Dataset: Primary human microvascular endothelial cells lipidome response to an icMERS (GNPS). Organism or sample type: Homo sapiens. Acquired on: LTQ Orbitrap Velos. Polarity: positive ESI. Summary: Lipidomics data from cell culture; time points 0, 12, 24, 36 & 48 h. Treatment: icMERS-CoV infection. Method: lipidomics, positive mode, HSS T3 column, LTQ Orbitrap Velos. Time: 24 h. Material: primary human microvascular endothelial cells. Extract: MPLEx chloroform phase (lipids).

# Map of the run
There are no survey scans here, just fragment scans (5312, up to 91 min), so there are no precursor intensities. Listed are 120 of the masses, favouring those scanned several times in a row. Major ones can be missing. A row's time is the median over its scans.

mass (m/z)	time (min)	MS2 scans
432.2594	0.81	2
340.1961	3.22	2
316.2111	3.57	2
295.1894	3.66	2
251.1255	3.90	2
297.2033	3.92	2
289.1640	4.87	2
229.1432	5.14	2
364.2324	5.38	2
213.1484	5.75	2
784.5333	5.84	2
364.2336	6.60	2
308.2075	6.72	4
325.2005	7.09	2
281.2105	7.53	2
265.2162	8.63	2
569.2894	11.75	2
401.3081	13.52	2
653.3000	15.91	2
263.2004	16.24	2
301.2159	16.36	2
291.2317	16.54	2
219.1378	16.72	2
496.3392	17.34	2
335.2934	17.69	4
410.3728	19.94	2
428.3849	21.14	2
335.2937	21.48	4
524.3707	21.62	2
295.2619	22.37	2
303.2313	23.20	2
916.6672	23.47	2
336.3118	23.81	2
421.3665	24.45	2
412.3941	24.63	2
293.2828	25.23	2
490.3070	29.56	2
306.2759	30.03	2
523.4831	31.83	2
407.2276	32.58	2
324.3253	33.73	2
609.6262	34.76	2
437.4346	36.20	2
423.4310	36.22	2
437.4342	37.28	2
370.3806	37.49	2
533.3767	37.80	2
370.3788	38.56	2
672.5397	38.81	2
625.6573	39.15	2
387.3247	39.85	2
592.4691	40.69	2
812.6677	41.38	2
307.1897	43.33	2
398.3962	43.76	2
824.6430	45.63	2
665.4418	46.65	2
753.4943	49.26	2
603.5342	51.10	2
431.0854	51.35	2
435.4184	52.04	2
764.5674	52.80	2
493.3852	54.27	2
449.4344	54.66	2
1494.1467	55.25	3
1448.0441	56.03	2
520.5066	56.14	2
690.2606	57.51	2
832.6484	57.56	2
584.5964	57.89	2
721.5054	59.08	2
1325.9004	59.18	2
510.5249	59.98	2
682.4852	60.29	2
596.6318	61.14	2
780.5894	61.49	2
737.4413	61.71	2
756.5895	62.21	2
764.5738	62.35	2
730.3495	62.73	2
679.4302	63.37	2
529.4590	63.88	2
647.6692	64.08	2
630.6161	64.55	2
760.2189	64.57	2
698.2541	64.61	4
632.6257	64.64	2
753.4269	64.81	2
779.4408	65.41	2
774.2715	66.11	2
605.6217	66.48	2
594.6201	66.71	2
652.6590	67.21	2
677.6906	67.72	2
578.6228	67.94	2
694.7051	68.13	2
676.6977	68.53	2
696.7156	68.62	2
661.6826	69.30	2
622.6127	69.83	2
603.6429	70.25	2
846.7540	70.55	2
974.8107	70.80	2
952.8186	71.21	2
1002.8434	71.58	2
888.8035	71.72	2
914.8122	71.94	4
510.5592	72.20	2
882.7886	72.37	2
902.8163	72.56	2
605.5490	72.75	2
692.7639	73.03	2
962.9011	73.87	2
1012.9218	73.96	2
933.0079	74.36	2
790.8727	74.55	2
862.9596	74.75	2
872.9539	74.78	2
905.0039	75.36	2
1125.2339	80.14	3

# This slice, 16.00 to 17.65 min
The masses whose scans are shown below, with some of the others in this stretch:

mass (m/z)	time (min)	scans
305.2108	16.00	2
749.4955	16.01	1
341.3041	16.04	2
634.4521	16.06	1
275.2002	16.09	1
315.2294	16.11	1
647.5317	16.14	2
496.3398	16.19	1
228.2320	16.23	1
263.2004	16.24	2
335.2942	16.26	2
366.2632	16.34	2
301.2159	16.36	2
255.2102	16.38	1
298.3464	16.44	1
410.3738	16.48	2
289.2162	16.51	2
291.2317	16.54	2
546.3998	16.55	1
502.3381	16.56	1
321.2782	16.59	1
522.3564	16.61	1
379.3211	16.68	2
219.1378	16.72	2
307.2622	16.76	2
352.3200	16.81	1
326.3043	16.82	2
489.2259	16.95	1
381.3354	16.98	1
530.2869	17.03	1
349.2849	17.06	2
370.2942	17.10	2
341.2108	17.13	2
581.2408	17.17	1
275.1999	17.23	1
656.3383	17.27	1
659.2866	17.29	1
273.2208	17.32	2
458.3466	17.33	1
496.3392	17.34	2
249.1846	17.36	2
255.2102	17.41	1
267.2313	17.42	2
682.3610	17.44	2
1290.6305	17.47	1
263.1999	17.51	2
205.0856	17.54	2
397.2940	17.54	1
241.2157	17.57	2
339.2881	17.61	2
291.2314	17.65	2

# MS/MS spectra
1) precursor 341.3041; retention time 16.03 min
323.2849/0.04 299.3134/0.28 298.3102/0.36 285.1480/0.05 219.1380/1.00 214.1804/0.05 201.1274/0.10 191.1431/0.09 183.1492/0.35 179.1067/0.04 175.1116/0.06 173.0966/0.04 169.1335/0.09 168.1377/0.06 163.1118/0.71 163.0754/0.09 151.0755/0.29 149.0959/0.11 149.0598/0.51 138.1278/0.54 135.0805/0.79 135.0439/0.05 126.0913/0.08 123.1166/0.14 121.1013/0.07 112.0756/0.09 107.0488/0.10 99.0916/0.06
Tentative composition C21H41O3+. Another ion of the same compound would help confirm this.

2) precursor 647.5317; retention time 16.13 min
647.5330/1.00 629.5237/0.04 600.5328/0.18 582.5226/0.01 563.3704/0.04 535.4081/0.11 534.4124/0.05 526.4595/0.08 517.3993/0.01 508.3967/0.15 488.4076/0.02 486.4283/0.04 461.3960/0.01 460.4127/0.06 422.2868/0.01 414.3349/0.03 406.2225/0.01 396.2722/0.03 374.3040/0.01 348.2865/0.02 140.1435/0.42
Fragments with one fitting formula: 140.1435 C9H18N+. Candidate ion formulas, none certain: C37H72N2NaO5+, score 0.25. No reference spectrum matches.

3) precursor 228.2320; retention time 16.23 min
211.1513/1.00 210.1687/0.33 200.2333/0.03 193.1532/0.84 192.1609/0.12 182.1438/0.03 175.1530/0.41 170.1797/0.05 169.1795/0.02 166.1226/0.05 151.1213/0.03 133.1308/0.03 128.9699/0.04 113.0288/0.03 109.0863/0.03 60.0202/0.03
Ion formula C14H30NO+; adduct and structure open. This scan alone may not settle the call. Some main peaks are unassigned, so the spectrum may be mixed.

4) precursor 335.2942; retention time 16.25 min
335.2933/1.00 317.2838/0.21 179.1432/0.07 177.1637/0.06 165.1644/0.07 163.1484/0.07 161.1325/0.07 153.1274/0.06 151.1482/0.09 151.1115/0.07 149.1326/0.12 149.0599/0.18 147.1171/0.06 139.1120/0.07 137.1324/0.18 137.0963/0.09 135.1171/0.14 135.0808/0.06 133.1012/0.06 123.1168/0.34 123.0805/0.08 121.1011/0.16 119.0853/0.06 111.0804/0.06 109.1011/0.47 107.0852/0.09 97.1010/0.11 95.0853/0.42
Tentatively the lipid FA 22:3 (C22H38O2, [M+H]+).
Peak formulas, by exact mass: 335.2933 precursor; 317.2838 C22H37O+; 179.1432 C12H19O+; 177.1637 C13H21+; 165.1644 C12H21+; 163.1484 C12H19+; 161.1325 C12H17+; 153.1274 C10H17O+; 151.1482 C11H19+; 151.1115 C10H15O+; 149.1326 C11H17+; 147.1171 C11H15+; 139.1120 C9H15O+; 137.1324 C10H17+; 137.0963 C9H13O+; 135.1171 C10H15+; 135.0808 C9H11O+; 133.1012 C10H13+; 123.1168 C9H15+; 123.0805 C8H11O+; 121.1011 C9H13+; 119.0853 C9H11+; 111.0804 C7H11O+; 109.1011 C8H13+; 107.0852 C8H11+; 97.1010 C7H13+; 95.0853 C7H11+

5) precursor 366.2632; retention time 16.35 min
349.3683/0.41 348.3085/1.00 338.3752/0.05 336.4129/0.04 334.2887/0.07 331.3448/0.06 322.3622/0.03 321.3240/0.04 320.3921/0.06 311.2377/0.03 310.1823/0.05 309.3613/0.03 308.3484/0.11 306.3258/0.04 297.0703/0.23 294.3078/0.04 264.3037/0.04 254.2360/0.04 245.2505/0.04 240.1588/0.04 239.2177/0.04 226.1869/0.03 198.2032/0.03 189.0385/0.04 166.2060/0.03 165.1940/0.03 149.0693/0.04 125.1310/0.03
Tentative composition C21H36NO4+. Some main peaks are unassigned, so the spectrum may be mixed.

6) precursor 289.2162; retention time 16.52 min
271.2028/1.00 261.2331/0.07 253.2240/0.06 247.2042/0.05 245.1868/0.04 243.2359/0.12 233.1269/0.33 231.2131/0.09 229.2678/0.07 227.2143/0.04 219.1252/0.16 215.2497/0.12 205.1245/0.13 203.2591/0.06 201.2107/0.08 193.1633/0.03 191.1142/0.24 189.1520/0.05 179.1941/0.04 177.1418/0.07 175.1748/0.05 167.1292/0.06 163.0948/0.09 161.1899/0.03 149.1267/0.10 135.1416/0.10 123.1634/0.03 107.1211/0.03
Ion formula C19H29O2+; adduct and structure open. This scan alone may not settle the call. Some main peaks are unassigned, so the spectrum may be mixed.

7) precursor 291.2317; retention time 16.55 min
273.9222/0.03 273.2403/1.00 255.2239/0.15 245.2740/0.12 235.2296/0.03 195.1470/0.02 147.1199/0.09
Ion formula C19H31O2+; adduct and structure open. This scan alone may not settle the call. Some main peaks are unassigned, so the spectrum may be mixed.

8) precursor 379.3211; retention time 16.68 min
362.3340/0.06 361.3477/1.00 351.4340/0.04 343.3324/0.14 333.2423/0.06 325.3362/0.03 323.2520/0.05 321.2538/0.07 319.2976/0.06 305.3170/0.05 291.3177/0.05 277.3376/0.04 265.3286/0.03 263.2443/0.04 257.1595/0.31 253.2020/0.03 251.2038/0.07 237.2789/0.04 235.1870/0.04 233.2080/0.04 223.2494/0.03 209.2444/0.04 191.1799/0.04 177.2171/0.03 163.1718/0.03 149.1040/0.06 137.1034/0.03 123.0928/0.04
Ion formula C24H43O3+; adduct and structure open. This scan alone may not settle the call. Some main peaks are unassigned, so the spectrum may be mixed.

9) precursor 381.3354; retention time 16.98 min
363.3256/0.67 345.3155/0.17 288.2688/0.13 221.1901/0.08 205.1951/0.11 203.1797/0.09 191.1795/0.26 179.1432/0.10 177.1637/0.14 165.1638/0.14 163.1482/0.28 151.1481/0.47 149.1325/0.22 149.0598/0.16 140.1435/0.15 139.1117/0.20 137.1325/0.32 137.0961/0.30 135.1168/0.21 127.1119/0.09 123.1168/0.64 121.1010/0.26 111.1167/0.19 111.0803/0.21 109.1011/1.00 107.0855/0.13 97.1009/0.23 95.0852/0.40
Ion C24H45O3+, likely [M+H]+ of C24H44O3; structure open.
Peak formulas, by exact mass: 363.3256 C24H43O2+; 345.3155 C24H41O+; 221.1901 C15H25O+; 205.1951 C15H25+; 203.1797 C15H23+; 191.1795 C14H23+; 179.1432 C12H19O+; 177.1637 C13H21+; 165.1638 C12H21+; 163.1482 C12H19+; 151.1481 C11H19+; 149.1325 C11H17+; 139.1117 C9H15O+; 137.1325 C10H17+; 137.0961 C9H13O+; 135.1168 C10H15+; 127.1119 C8H15O+; 123.1168 C9H15+; 121.1010 C9H13+; 111.1167 C8H15+; 111.0803 C7H11O+; 109.1011 C8H13+; 107.0855 C8H11+; 97.1009 C7H13+; 95.0852 C7H11+

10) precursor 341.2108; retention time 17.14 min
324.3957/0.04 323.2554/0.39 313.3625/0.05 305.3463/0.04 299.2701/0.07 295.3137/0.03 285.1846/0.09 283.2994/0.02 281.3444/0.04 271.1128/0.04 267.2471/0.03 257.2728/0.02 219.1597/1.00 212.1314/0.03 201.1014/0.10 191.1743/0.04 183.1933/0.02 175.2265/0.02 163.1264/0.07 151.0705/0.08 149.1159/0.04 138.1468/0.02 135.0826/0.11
Ion formula C22H29O3+; adduct and structure open. This scan alone may not settle the call. Some main peaks are unassigned, so the spectrum may be mixed.

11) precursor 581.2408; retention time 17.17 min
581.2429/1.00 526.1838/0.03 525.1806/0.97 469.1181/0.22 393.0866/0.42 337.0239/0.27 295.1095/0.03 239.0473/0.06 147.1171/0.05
Neutral losses: C4H8 to 525.1806. Candidate ion formulas, none certain: C23H42NaO15+, score 0.36. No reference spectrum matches.

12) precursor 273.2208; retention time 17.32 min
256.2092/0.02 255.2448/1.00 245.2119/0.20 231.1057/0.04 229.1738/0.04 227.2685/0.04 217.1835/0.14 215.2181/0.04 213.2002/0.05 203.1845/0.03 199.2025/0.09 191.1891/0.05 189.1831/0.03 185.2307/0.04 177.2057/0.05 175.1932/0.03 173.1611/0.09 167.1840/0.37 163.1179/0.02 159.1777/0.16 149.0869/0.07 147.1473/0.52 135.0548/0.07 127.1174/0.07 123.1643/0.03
Ion formula C19H29O+; adduct and structure open. This scan alone may not settle the call. Some main peaks are unassigned, so the spectrum may be mixed.

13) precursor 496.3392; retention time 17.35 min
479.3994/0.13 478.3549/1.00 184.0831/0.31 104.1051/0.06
Tentative composition C24H51NO7P+. Some main peaks are unassigned, so the spectrum may be mixed.

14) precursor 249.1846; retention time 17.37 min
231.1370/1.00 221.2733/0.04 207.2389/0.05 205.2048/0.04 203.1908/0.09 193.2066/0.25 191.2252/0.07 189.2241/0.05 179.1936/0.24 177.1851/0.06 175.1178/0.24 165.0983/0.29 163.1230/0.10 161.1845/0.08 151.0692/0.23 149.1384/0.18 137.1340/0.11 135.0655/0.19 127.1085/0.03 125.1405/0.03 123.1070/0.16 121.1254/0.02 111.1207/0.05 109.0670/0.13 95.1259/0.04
Ion formula C16H25O2+; adduct and structure open. This scan alone may not settle the call. Some main peaks are unassigned, so the spectrum may be mixed.

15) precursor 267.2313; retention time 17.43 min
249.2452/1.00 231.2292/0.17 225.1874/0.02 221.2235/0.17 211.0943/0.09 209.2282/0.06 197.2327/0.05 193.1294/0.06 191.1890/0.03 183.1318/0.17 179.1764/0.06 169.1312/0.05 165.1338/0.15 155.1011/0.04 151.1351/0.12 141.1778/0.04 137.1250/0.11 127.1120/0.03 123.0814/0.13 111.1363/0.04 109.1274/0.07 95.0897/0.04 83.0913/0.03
Tentative composition C17H31O2+. This scan alone may not settle the call. Some main peaks are unassigned, so the spectrum may be mixed.

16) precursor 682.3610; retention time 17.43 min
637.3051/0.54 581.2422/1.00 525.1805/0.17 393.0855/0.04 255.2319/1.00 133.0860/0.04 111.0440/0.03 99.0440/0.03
Neutral losses: C2H7N to 637.3051. Candidate ion formulas, none certain: C31H56NO15+, score 0.29. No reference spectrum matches.

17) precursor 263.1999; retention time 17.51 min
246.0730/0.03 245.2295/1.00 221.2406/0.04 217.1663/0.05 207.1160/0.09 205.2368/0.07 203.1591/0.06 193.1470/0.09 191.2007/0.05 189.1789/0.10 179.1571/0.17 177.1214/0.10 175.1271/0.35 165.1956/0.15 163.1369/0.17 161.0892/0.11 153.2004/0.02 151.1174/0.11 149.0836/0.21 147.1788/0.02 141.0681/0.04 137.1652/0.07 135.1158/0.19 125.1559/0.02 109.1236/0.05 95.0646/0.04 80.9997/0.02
Ion formula C17H27O2+; adduct and structure open. This scan alone may not settle the call. Some main peaks are unassigned, so the spectrum may be mixed.

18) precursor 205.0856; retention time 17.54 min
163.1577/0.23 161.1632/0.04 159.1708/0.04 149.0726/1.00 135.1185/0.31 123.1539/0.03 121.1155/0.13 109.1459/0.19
Ion formula C12H13O3+; adduct and structure open. This scan alone may not settle the call. Some main peaks are unassigned, so the spectrum may be mixed.

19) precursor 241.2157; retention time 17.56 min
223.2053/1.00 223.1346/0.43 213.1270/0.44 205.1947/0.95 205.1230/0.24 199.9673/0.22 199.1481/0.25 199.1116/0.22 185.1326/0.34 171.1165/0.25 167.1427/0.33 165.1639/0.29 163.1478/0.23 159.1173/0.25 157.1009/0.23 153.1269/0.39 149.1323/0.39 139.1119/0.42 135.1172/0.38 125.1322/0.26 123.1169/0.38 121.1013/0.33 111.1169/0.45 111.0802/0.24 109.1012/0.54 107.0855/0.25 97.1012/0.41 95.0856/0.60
Ion C15H29O2+, likely [M+H]+ of C15H28O2; structure open.
Peak formulas, by exact mass: 223.2053 C15H27O+; 205.1947 C15H25+; 167.1427 C11H19O+; 165.1639 C12H21+; 163.1478 C12H19+; 153.1269 C10H17O+; 139.1119 C9H15O+; 125.1322 C9H17+; 123.1169 C9H15+; 121.1013 C9H13+; 111.1169 C8H15+; 111.0802 C7H11O+; 109.1012 C8H13+; 107.0855 C8H11+; 97.1012 C7H13+; 95.0856 C7H11+

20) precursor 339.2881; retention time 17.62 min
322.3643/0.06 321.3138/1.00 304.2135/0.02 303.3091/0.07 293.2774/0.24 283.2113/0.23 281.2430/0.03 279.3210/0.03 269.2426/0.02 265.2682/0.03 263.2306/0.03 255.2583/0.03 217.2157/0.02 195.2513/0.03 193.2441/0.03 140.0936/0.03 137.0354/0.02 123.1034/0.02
Ion formula C21H39O3+; adduct and structure open. This scan alone may not settle the call. Some main peaks are unassigned, so the spectrum may be mixed.

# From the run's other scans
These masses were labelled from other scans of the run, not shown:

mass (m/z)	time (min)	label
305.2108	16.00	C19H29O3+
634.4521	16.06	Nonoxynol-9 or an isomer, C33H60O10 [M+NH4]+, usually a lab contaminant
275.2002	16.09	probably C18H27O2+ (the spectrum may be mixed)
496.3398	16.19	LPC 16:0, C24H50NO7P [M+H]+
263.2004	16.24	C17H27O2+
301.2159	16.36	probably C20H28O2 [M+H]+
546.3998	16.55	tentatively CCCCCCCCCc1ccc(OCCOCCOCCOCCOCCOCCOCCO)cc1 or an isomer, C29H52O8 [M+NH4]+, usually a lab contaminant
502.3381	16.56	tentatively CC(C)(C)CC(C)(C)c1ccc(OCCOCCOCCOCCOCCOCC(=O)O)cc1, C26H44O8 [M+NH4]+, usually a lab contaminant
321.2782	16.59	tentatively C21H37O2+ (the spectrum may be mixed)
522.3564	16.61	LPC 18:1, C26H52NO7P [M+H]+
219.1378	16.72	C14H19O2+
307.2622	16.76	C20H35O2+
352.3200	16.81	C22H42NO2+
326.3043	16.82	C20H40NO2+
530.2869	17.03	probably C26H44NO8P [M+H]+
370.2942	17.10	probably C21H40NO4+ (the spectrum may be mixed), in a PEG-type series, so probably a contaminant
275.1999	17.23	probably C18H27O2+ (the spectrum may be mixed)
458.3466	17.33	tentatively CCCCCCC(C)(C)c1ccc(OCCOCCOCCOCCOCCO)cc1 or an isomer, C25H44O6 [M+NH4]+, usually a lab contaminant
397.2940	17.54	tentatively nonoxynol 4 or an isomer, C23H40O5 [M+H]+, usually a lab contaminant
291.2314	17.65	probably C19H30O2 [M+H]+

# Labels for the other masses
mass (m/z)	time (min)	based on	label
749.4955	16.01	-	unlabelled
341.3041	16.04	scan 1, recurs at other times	tentatively C21H41O3+ (perhaps background, or a peak's tail)
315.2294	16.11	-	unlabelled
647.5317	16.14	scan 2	unlabelled
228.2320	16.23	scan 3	probably C14H30NO+ (the spectrum may be mixed)
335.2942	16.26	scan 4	tentatively FA 22:3, C22H38O2 [M+H]+
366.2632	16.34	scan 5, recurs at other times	tentatively C21H36NO4+ (the spectrum may be mixed) (perhaps background, or a peak's tail)
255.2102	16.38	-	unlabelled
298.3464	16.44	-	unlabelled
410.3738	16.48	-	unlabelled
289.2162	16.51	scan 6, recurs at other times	probably C19H29O2+ (the spectrum may be mixed) (perhaps background, or a peak's tail)
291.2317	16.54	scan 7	probably C19H31O2+ (the spectrum may be mixed)
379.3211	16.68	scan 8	probably C24H43O3+ (the spectrum may be mixed)
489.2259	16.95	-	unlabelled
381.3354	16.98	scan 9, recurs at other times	probably C24H44O3 [M+H]+ (perhaps background, or a peak's tail)
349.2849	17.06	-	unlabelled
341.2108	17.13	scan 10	probably C22H29O3+ (the spectrum may be mixed)
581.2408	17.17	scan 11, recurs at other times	unlabelled (perhaps background, or a peak's tail)
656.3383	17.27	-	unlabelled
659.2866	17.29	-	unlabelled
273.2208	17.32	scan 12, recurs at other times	probably C19H29O+ (the spectrum may be mixed) (perhaps background, or a peak's tail)
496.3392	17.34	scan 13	tentatively C24H51NO7P+ (the spectrum may be mixed)
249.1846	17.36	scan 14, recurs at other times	probably C16H25O2+ (the spectrum may be mixed) (perhaps background, or a peak's tail)
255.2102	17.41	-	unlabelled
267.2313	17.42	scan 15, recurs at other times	tentatively C17H31O2+ (the spectrum may be mixed) (perhaps background, or a peak's tail)
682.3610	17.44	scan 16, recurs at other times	unlabelled (perhaps background, or a peak's tail)
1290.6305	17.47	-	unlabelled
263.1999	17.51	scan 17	probably C17H27O2+ (the spectrum may be mixed)
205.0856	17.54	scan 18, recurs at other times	probably C12H13O3+ (the spectrum may be mixed) (perhaps background, or a peak's tail)
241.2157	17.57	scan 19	probably C15H28O2 [M+H]+
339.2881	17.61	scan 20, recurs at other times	probably C21H39O3+ (the spectrum may be mixed) (perhaps background, or a peak's tail)